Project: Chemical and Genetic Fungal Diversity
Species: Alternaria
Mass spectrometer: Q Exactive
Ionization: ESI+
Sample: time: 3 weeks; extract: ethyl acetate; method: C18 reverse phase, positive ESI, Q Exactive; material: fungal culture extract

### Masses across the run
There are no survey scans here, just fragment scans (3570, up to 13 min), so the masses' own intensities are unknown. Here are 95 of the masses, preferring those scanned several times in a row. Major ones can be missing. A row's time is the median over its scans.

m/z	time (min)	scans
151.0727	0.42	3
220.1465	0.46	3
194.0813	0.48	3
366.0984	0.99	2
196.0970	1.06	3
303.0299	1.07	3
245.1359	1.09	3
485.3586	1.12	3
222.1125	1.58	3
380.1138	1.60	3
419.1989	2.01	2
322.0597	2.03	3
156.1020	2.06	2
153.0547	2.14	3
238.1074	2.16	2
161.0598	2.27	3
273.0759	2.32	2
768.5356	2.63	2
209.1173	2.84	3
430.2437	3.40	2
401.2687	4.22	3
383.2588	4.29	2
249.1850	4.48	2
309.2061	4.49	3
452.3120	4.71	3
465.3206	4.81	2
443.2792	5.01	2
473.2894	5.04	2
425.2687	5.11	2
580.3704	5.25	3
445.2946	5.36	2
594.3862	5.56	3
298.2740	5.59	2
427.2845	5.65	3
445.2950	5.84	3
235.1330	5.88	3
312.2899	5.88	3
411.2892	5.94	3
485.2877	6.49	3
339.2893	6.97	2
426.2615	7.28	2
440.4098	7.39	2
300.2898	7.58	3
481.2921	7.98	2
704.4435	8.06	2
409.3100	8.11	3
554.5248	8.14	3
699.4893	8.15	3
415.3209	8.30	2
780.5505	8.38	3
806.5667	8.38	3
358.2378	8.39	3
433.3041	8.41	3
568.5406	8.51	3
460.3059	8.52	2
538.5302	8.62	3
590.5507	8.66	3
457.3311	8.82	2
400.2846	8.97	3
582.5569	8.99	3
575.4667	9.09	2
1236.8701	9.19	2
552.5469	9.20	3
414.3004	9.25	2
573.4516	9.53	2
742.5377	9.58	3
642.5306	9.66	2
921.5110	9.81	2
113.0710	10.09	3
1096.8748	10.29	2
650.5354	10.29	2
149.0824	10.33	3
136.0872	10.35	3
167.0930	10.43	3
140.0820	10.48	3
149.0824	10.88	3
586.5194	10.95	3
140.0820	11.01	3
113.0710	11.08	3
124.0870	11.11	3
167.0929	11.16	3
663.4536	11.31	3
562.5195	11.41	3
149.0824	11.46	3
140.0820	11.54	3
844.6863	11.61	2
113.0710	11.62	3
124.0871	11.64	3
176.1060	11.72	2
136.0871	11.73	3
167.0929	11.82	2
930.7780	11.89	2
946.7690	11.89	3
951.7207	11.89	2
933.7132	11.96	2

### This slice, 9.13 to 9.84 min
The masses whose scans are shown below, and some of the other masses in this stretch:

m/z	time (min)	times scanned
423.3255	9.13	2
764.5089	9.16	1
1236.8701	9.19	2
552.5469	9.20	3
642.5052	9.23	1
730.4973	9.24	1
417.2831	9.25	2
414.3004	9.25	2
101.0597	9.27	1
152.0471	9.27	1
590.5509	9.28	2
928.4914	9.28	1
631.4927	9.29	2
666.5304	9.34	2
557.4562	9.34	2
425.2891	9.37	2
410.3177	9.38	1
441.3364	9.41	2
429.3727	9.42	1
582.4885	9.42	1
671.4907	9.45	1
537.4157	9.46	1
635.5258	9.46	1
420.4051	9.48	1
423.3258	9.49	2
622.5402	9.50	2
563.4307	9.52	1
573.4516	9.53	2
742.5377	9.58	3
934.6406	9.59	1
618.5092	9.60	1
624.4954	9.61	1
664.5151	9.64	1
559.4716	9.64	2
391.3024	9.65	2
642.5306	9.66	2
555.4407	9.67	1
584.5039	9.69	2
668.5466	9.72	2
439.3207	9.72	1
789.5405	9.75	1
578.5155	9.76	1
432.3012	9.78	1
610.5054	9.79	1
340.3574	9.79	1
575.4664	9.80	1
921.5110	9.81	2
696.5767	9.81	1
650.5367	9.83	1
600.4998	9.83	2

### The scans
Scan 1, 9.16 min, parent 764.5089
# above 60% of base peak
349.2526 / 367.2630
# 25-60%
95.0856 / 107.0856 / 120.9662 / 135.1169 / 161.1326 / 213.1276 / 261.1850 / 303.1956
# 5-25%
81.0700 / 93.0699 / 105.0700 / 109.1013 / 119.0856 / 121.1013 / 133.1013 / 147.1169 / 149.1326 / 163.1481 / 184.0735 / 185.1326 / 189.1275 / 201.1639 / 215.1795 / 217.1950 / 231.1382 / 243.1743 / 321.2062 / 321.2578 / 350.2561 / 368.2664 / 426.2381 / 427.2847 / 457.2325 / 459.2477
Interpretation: Low-mass fragments fit 163.1481 C12H19+, 161.1326 C12H17+, 149.1326 C11H17+, 147.1169 C11H15+, 135.1169 C10H15+, 133.1013 C10H13+, 119.0856 C9H11+, 109.1013 C8H13+, 107.0856 C8H11+, 105.0700 C8H9+, 95.0856 C7H11+, 93.0699 C7H9+, 81.0700 C6H9+.

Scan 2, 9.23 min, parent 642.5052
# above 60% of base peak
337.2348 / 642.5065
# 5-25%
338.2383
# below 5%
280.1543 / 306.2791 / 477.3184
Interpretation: Best ion formula, uncertain: C38H69NNaO5+. This ion alone may not settle the call.
Fragment ions:
  280.1543 = C15H22NO4+
  306.2791 = C20H36NO+
  337.2348 = C18H34NaO4+
  642.5065 = C38H69NNaO5+ (precursor)

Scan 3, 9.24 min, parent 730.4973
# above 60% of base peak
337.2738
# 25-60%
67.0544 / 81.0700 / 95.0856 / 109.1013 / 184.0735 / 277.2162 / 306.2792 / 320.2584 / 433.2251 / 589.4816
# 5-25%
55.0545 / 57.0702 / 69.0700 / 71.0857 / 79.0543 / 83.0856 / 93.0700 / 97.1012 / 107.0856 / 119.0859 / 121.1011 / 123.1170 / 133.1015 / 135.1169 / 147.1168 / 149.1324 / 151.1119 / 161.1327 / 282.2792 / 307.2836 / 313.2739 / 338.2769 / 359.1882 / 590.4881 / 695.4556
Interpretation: Formula candidates: C39H69N3NaO8+, score 0.74. Top candidate: [M+Na]+ of C39H69N3O8. Under C39H69N3NaO8+: assigned product ions: 337.2738 C21H37O3+, 320.2584 C20H34NO2+, 313.2739 C19H37O3+, 306.2792 C20H36NO+, 282.2792 C18H36NO+, 277.2162 C18H29O2+, 161.1327 C12H17+, 151.1119 C10H15O+, 149.1324 C11H17+, 147.1168 C11H15+, 135.1169 C10H15+, 133.1015 C10H13+, 123.1170 C9H15+, 119.0859 C9H11+, 109.1013 C8H13+, 107.0856 C8H11+, 97.1012 C7H13+, 95.0856 C7H11+, 93.0700 C7H9+, 83.0856 C6H11+, 81.0700 C6H9+, 79.0543 C6H7+, 71.0857 C5H11+, 69.0700 C5H9+, 67.0544 C5H7+, 57.0702 C4H9+, 55.0545 C4H7+.

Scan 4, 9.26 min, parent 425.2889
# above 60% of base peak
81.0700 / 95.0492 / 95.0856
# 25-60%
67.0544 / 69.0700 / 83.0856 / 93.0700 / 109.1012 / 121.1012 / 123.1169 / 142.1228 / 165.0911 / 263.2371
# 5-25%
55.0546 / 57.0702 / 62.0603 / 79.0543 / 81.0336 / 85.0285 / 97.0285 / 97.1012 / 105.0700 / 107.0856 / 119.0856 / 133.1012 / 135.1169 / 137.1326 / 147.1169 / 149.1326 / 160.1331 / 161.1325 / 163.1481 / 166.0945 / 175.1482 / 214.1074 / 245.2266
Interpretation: Ion C24H41O6+, likely [M+H]+ of C24H40O6; structure open. A better scan would help confirm this.
Structure candidates for C24H40O6 [M+H]+, most likely first:
  12,14-dihydroxy-1-(2,4,6-trihydroxyphenyl)octadecan-1-one, CCCCC(O)CC(O)CCCCCCCCCCC(=O)c1c(O)cc(O)cc1O (0.13)
  not listed (0.87)
Fragment ions:
  55.0546 = C4H7+
  57.0702 = C4H9+
  67.0544 = C5H7+
  69.0700 = C5H9+
  79.0543 = C6H7+
  81.0336 = C5H5O+
  81.0700 = C6H9+
  83.0856 = C6H11+
  85.0285 = C4H5O2+
  93.0700 = C7H9+
  95.0492 = C6H7O+
  95.0856 = C7H11+
  97.0285 = C5H5O2+
  97.1012 = C7H13+
  105.0700 = C8H9+
  107.0856 = C8H11+
  109.1012 = C8H13+
  119.0856 = C9H11+
  123.1169 = C9H15+
  133.1012 = C10H13+
  135.1169 = C10H15+
  137.1326 = C10H17+
  147.1169 = C11H15+
  149.1326 = C11H17+
  161.1325 = C12H17+
  163.1481 = C12H19+
  165.0911 = C10H13O2+
  175.1482 = C13H19+
  245.2266 = C18H29+
  263.2371 = C18H31O+

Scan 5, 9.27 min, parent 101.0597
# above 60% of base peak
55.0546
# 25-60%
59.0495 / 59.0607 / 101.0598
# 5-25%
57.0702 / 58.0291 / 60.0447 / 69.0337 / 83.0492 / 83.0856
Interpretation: Likely 5-valerolactone, O=C1CCCCO1 or a close isomer (C5H8O2, [M+H]+). Class: Lactones.
Structure candidates for C5H8O2 [M+H]+, most likely first:
  5-valerolactone, O=C1CCCCO1 (0.28)
  Gamma-Valerolactone, CC1CCC(=O)O1 (0.04)
  not listed (0.68)
Fragment ions:
  55.0546 = C4H7+
  57.0702 = C4H9+
  59.0495 = C3H7O+
  69.0337 = C4H5O+
  83.0492 = C5H7O+
  101.0598 = C5H9O2+ (precursor)

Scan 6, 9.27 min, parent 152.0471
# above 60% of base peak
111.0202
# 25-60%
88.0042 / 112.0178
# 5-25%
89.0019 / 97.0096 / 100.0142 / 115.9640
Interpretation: [M+K]+ of C6H11NO; best candidate, uncertain: Caprolactam, OC1=NCCCCC1. This ion alone may not settle the call.
Fragment ions:
  111.0202 = C4H8KO+

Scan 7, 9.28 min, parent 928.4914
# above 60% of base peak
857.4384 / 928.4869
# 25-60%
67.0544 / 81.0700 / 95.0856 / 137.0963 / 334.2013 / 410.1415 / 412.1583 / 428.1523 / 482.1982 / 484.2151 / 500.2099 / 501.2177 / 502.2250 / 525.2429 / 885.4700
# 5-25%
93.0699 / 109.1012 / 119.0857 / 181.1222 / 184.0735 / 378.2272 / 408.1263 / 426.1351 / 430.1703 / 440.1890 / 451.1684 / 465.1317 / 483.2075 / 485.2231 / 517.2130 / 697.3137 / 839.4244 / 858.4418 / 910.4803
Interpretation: Losses from the precursor: H2O to 910.4803. Low-mass fragments fit 137.0963 C9H13O+, 119.0857 C9H11+, 109.1012 C8H13+, 95.0856 C7H11+, 93.0699 C7H9+, 81.0700 C6H9+, 67.0544 C5H7+.

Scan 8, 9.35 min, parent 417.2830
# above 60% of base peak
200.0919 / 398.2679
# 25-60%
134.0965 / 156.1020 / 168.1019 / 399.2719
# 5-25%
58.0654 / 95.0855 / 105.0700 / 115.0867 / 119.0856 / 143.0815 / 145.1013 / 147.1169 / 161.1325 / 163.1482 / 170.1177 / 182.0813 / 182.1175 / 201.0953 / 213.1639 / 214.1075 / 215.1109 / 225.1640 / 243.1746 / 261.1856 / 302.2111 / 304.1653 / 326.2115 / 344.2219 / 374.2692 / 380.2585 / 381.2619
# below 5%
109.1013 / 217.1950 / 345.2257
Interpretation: Ion C25H38NO4+, likely [M+H]+ of C25H37NO4; structure open. What was isolated is the M+1 isotope of that ion.

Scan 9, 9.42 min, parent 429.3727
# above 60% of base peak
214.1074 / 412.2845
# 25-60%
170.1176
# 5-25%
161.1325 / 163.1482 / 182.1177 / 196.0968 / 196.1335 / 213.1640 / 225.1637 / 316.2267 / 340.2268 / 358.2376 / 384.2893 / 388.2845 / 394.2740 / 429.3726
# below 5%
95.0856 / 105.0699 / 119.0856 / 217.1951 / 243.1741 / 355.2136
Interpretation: Best ion formula, uncertain: C29H49O2+. A better scan would help confirm this. Some main peaks are unassigned, so the spectrum may be mixed.

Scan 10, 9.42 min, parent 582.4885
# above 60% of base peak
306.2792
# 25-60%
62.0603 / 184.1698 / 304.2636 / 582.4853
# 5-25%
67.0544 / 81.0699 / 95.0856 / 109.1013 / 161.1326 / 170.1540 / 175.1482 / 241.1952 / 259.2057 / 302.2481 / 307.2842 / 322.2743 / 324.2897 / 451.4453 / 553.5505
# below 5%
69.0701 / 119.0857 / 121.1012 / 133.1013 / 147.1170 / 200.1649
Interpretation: Formula candidates: C38H64NO3+, score 0.79. Under C38H64NO3+: assigned product ions: 324.2897 C20H38NO2+, 322.2743 C20H36NO2+, 306.2792 C20H36NO+, 304.2636 C20H34NO+, 302.2481 C20H32NO+, 259.2057 C18H27O+, 241.1952 C18H25+, 200.1649 C11H22NO2+, 184.1698 C11H22NO+, 175.1482 C13H19+, 170.1540 C10H20NO+, 161.1326 C12H17+, 147.1170 C11H15+, 133.1013 C10H13+, 119.0857 C9H11+, 109.1013 C8H13+, 95.0856 C7H11+, 81.0699 C6H9+, 69.0701 C5H9+, 67.0544 C5H7+, 62.0603 C2H8NO+.

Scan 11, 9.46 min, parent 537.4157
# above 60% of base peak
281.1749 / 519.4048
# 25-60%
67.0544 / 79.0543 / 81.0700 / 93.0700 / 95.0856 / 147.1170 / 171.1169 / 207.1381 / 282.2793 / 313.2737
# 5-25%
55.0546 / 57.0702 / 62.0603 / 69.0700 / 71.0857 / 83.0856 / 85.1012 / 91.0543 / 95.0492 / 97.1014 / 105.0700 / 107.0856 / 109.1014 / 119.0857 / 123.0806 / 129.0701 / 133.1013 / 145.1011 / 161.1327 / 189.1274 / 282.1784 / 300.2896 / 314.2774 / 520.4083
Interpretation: Best ion formula, uncertain: C32H57O6+.
Fragment ions:
  55.0546 = C4H7+
  57.0702 = C4H9+
  67.0544 = C5H7+
  69.0700 = C5H9+
  71.0857 = C5H11+
  79.0543 = C6H7+
  81.0700 = C6H9+
  83.0856 = C6H11+
  85.1012 = C6H13+
  91.0543 = C7H7+
  93.0700 = C7H9+
  95.0492 = C6H7O+
  95.0856 = C7H11+
  97.1014 = C7H13+
  105.0700 = C8H9+
  107.0856 = C8H11+
  109.1014 = C8H13+
  119.0857 = C9H11+
  123.0806 = C8H11O+
  129.0701 = C10H9+
  133.1013 = C10H13+
  145.1011 = C11H13+
  147.1170 = C11H15+
  161.1327 = C12H17+
  171.1169 = C13H15+
  189.1274 = C13H17O+
  207.1381 = C13H19O2+
  281.1749 = C16H25O4+
  313.2737 = C19H37O3+
  519.4048 = C32H55O5+

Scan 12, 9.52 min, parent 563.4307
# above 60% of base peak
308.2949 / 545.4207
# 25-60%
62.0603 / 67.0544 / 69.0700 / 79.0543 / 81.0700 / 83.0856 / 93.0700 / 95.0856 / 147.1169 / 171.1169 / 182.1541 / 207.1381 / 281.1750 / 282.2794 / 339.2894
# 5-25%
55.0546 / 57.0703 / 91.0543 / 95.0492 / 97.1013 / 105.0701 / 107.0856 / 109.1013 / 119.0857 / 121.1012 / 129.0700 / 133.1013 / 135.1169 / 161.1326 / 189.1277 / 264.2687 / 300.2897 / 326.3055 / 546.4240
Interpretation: Ion C34H59O6+, likely [M+H]+ of C34H58O6; structure open.
Fragment ions:
  55.0546 = C4H7+
  57.0703 = C4H9+
  67.0544 = C5H7+
  69.0700 = C5H9+
  79.0543 = C6H7+
  81.0700 = C6H9+
  83.0856 = C6H11+
  91.0543 = C7H7+
  93.0700 = C7H9+
  95.0492 = C6H7O+
  95.0856 = C7H11+
  97.1013 = C7H13+
  105.0701 = C8H9+
  107.0856 = C8H11+
  109.1013 = C8H13+
  119.0857 = C9H11+
  129.0700 = C10H9+
  133.1013 = C10H13+
  135.1169 = C10H15+
  147.1169 = C11H15+
  161.1326 = C12H17+
  171.1169 = C13H15+
  189.1277 = C13H17O+
  207.1381 = C13H19O2+
  281.1750 = C16H25O4+
  339.2894 = C21H39O3+
  545.4207 = C34H57O5+

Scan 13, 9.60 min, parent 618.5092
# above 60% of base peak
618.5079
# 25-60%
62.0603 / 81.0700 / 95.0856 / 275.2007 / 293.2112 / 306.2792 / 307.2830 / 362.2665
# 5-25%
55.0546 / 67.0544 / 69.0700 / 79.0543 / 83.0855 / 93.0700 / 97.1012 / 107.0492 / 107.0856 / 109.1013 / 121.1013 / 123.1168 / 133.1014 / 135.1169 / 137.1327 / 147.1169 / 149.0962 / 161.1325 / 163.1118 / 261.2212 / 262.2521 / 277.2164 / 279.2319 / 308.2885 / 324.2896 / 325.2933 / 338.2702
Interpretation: Best ion formula, uncertain: C38H68NO5+. This ion alone may not settle the call.
Fragment ions:
  55.0546 = C4H7+
  62.0603 = C2H8NO+
  67.0544 = C5H7+
  69.0700 = C5H9+
  79.0543 = C6H7+
  81.0700 = C6H9+
  83.0855 = C6H11+
  93.0700 = C7H9+
  95.0856 = C7H11+
  97.1012 = C7H13+
  107.0492 = C7H7O+
  107.0856 = C8H11+
  109.1013 = C8H13+
  123.1168 = C9H15+
  133.1014 = C10H13+
  135.1169 = C10H15+
  137.1327 = C10H17+
  147.1169 = C11H15+
  149.0962 = C10H13O+
  161.1325 = C12H17+
  163.1118 = C11H15O+
  261.2212 = C18H29O+
  262.2521 = C18H32N+
  275.2007 = C18H27O2+
  277.2164 = C18H29O2+
  279.2319 = C18H31O2+
  293.2112 = C18H29O3+
  306.2792 = C20H36NO+
  324.2896 = C20H38NO2+
  338.2702 = C20H36NO3+
  618.5079 = C38H68NO5+ (precursor)

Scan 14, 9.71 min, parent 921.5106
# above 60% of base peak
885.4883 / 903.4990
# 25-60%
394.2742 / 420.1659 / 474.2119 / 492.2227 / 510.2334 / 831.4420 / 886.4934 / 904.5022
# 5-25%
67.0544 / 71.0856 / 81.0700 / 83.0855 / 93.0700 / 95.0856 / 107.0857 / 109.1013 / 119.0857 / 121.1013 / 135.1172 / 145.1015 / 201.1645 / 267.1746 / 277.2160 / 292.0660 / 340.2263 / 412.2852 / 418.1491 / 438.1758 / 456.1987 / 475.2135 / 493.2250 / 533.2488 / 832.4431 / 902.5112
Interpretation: Losses from the precursor: H2O to 903.4990, 2 H2O to 885.4883. Low-mass fragments fit 145.1015 C11H13+, 135.1172 C10H15+, 119.0857 C9H11+, 109.1013 C8H13+, 107.0857 C8H11+, 95.0856 C7H11+, 93.0700 C7H9+, 83.0855 C6H11+, 81.0700 C6H9+, 71.0856 C5H11+, 67.0544 C5H7+.

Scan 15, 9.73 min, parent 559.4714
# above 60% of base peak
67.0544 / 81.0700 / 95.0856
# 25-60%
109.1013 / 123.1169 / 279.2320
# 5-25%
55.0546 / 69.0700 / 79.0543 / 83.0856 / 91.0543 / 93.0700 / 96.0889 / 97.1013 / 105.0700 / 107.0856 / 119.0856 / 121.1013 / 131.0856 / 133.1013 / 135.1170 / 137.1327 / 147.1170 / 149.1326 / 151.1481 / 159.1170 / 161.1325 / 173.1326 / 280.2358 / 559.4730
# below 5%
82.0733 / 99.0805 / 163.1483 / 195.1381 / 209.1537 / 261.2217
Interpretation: Best ion formula, uncertain: C36H63O4+.
Fragment ions:
  55.0546 = C4H7+
  67.0544 = C5H7+
  69.0700 = C5H9+
  79.0543 = C6H7+
  81.0700 = C6H9+
  83.0856 = C6H11+
  91.0543 = C7H7+
  93.0700 = C7H9+
  95.0856 = C7H11+
  97.1013 = C7H13+
  99.0805 = C6H11O+
  105.0700 = C8H9+
  107.0856 = C8H11+
  109.1013 = C8H13+
  119.0856 = C9H11+
  123.1169 = C9H15+
  131.0856 = C10H11+
  133.1013 = C10H13+
  135.1170 = C10H15+
  137.1327 = C10H17+
  147.1170 = C11H15+
  149.1326 = C11H17+
  151.1481 = C11H19+
  159.1170 = C12H15+
  161.1325 = C12H17+
  163.1483 = C12H19+
  173.1326 = C13H17+
  195.1381 = C12H19O2+
  209.1537 = C13H21O2+
  261.2217 = C18H29O+
  279.2320 = C18H31O2+
  559.4730 = C36H63O4+ (precursor)

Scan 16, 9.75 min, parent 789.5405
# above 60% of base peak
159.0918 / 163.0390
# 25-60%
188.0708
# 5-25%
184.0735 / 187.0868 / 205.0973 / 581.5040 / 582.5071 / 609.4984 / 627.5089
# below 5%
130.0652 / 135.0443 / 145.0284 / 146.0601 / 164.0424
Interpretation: Best ion formula, uncertain: C44H79NaO8P+. This ion alone may not settle the call.
Fragment ions:
  135.0443 = C8H7O2+
  145.0284 = C9H5O2+
  163.0390 = C9H7O3+
  205.0973 = C7H19NaO3P+
  609.4984 = C35H71NaO4P+
  627.5089 = C35H73NaO5P+

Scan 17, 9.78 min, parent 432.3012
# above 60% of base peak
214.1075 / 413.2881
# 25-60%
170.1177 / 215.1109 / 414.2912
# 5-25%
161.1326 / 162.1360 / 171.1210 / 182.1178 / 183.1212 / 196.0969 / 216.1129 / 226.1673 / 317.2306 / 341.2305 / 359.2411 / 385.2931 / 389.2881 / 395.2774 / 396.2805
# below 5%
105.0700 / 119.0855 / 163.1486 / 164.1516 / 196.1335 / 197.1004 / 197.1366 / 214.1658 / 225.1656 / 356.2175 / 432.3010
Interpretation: Low-mass fragments fit 170.1177 C9H16NO2+, 161.1326 C12H17+.

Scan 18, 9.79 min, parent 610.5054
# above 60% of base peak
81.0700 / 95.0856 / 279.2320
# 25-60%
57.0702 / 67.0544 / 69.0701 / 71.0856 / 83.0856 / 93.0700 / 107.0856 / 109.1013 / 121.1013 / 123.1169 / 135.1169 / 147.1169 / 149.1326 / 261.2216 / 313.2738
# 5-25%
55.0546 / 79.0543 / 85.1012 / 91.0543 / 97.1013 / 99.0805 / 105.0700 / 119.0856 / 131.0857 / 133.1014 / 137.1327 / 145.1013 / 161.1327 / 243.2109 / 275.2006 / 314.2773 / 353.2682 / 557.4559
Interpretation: Ion C36H68NO6+, likely [M+NH4]+ of C36H64O6; structure open.
Fragment ions:
  55.0546 = C4H7+
  57.0702 = C4H9+
  67.0544 = C5H7+
  69.0701 = C5H9+
  71.0856 = C5H11+
  79.0543 = C6H7+
  81.0700 = C6H9+
  83.0856 = C6H11+
  85.1012 = C6H13+
  91.0543 = C7H7+
  93.0700 = C7H9+
  95.0856 = C7H11+
  97.1013 = C7H13+
  99.0805 = C6H11O+
  105.0700 = C8H9+
  107.0856 = C8H11+
  109.1013 = C8H13+
  119.0856 = C9H11+
  123.1169 = C9H15+
  131.0857 = C10H11+
  133.1014 = C10H13+
  135.1169 = C10H15+
  137.1327 = C10H17+
  145.1013 = C11H13+
  147.1169 = C11H15+
  149.1326 = C11H17+
  161.1327 = C12H17+
  243.2109 = C18H27+
  261.2216 = C18H29O+
  275.2006 = C18H27O2+
  279.2320 = C18H31O2+
  313.2738 = C19H37O3+
  353.2682 = C21H37O4+
  557.4559 = C36H61O4+

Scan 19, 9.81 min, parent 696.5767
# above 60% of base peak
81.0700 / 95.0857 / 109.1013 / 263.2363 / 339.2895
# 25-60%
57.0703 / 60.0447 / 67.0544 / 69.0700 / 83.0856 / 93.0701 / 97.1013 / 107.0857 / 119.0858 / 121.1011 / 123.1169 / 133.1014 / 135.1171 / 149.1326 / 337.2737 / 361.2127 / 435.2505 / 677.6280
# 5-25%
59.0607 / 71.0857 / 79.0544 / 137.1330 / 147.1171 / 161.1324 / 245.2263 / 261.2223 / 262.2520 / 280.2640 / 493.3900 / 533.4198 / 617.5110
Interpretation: Formula candidates: C41H78NO7+, score 0.76. Top candidate: [M+H]+ of C41H77NO7. Under C41H78NO7+: fragment formulas: 493.3900 C30H53O5+, 339.2895 C21H39O3+, 337.2737 C21H37O3+, 280.2640 C18H34NO+, 263.2363 C18H31O+, 261.2223 C18H29O+, 245.2263 C18H29+, 161.1324 C12H17+, 149.1326 C11H17+, 147.1171 C11H15+, 137.1330 C10H17+, 135.1171 C10H15+, 133.1014 C10H13+, 123.1169 C9H15+, 119.0858 C9H11+, 109.1013 C8H13+, 107.0857 C8H11+, 97.1013 C7H13+, 95.0857 C7H11+, 93.0701 C7H9+, 83.0856 C6H11+, 81.0700 C6H9+, 79.0544 C6H7+, 71.0857 C5H11+, 69.0700 C5H9+, 67.0544 C5H7+, 60.0447 C2H6NO+, 57.0703 C4H9+.

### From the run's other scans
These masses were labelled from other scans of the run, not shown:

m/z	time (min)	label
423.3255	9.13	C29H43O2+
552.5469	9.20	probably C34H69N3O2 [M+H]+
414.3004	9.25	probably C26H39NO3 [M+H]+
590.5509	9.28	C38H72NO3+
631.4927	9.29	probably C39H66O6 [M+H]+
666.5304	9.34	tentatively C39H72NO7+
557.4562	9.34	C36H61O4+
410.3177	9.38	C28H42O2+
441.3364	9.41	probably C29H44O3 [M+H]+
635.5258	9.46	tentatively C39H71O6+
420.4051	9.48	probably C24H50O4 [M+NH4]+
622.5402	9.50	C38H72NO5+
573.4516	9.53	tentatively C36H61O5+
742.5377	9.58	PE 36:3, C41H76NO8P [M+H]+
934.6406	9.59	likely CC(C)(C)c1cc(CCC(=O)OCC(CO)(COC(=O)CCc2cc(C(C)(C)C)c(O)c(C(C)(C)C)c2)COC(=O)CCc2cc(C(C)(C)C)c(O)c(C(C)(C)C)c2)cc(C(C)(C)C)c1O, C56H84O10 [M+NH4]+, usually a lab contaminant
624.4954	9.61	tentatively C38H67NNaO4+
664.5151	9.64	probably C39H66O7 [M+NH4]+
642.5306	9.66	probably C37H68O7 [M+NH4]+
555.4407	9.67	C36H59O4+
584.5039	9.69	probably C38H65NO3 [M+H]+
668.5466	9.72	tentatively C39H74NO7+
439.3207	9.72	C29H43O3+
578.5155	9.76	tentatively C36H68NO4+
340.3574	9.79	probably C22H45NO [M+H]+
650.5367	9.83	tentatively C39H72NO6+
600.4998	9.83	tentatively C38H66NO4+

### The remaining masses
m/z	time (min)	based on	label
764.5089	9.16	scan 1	unlabelled
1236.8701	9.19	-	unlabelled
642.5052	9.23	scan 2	tentatively C38H69NNaO5+
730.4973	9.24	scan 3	unlabelled
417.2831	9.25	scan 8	perhaps an isotope peak of C25H38NO4+
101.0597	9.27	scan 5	likely 5-valerolactone or an isomer, C5H8O2 [M+H]+
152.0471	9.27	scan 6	tentatively Caprolactam, C6H11NO [M+K]+, usually a lab contaminant
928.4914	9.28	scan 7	unlabelled
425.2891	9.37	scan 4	probably C24H40O6 [M+H]+
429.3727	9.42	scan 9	tentatively C29H49O2+ (the spectrum may be mixed)
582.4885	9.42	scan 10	unlabelled
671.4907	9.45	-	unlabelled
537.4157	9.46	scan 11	tentatively C32H57O6+
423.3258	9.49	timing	probably [M+H-H2O]+ of the molecule that gives 441.3364 (C29H44O3)
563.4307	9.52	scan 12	probably C34H58O6 [M+H]+
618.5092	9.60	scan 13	tentatively C38H68NO5+
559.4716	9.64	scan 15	tentatively C36H63O4+
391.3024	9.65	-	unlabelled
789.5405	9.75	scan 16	tentatively C44H79NaO8P+
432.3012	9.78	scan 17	unlabelled
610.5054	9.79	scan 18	probably C36H64O6 [M+NH4]+
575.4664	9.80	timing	probably [M+H-H2O]+ of the molecule that gives 610.5054 (C36H64O6)
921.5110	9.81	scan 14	unlabelled
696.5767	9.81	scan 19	unlabelled

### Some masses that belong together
- At 9.41 min, 2 masses probably come from one molecule, C29H44O3: 441.3364 [M+H]+ and 423.3258 [M+H-H2O]+.
- At 9.79 min, 2 masses probably come from one molecule, C36H64O6: 610.5054 [M+NH4]+ and 575.4664 [M+H-H2O]+.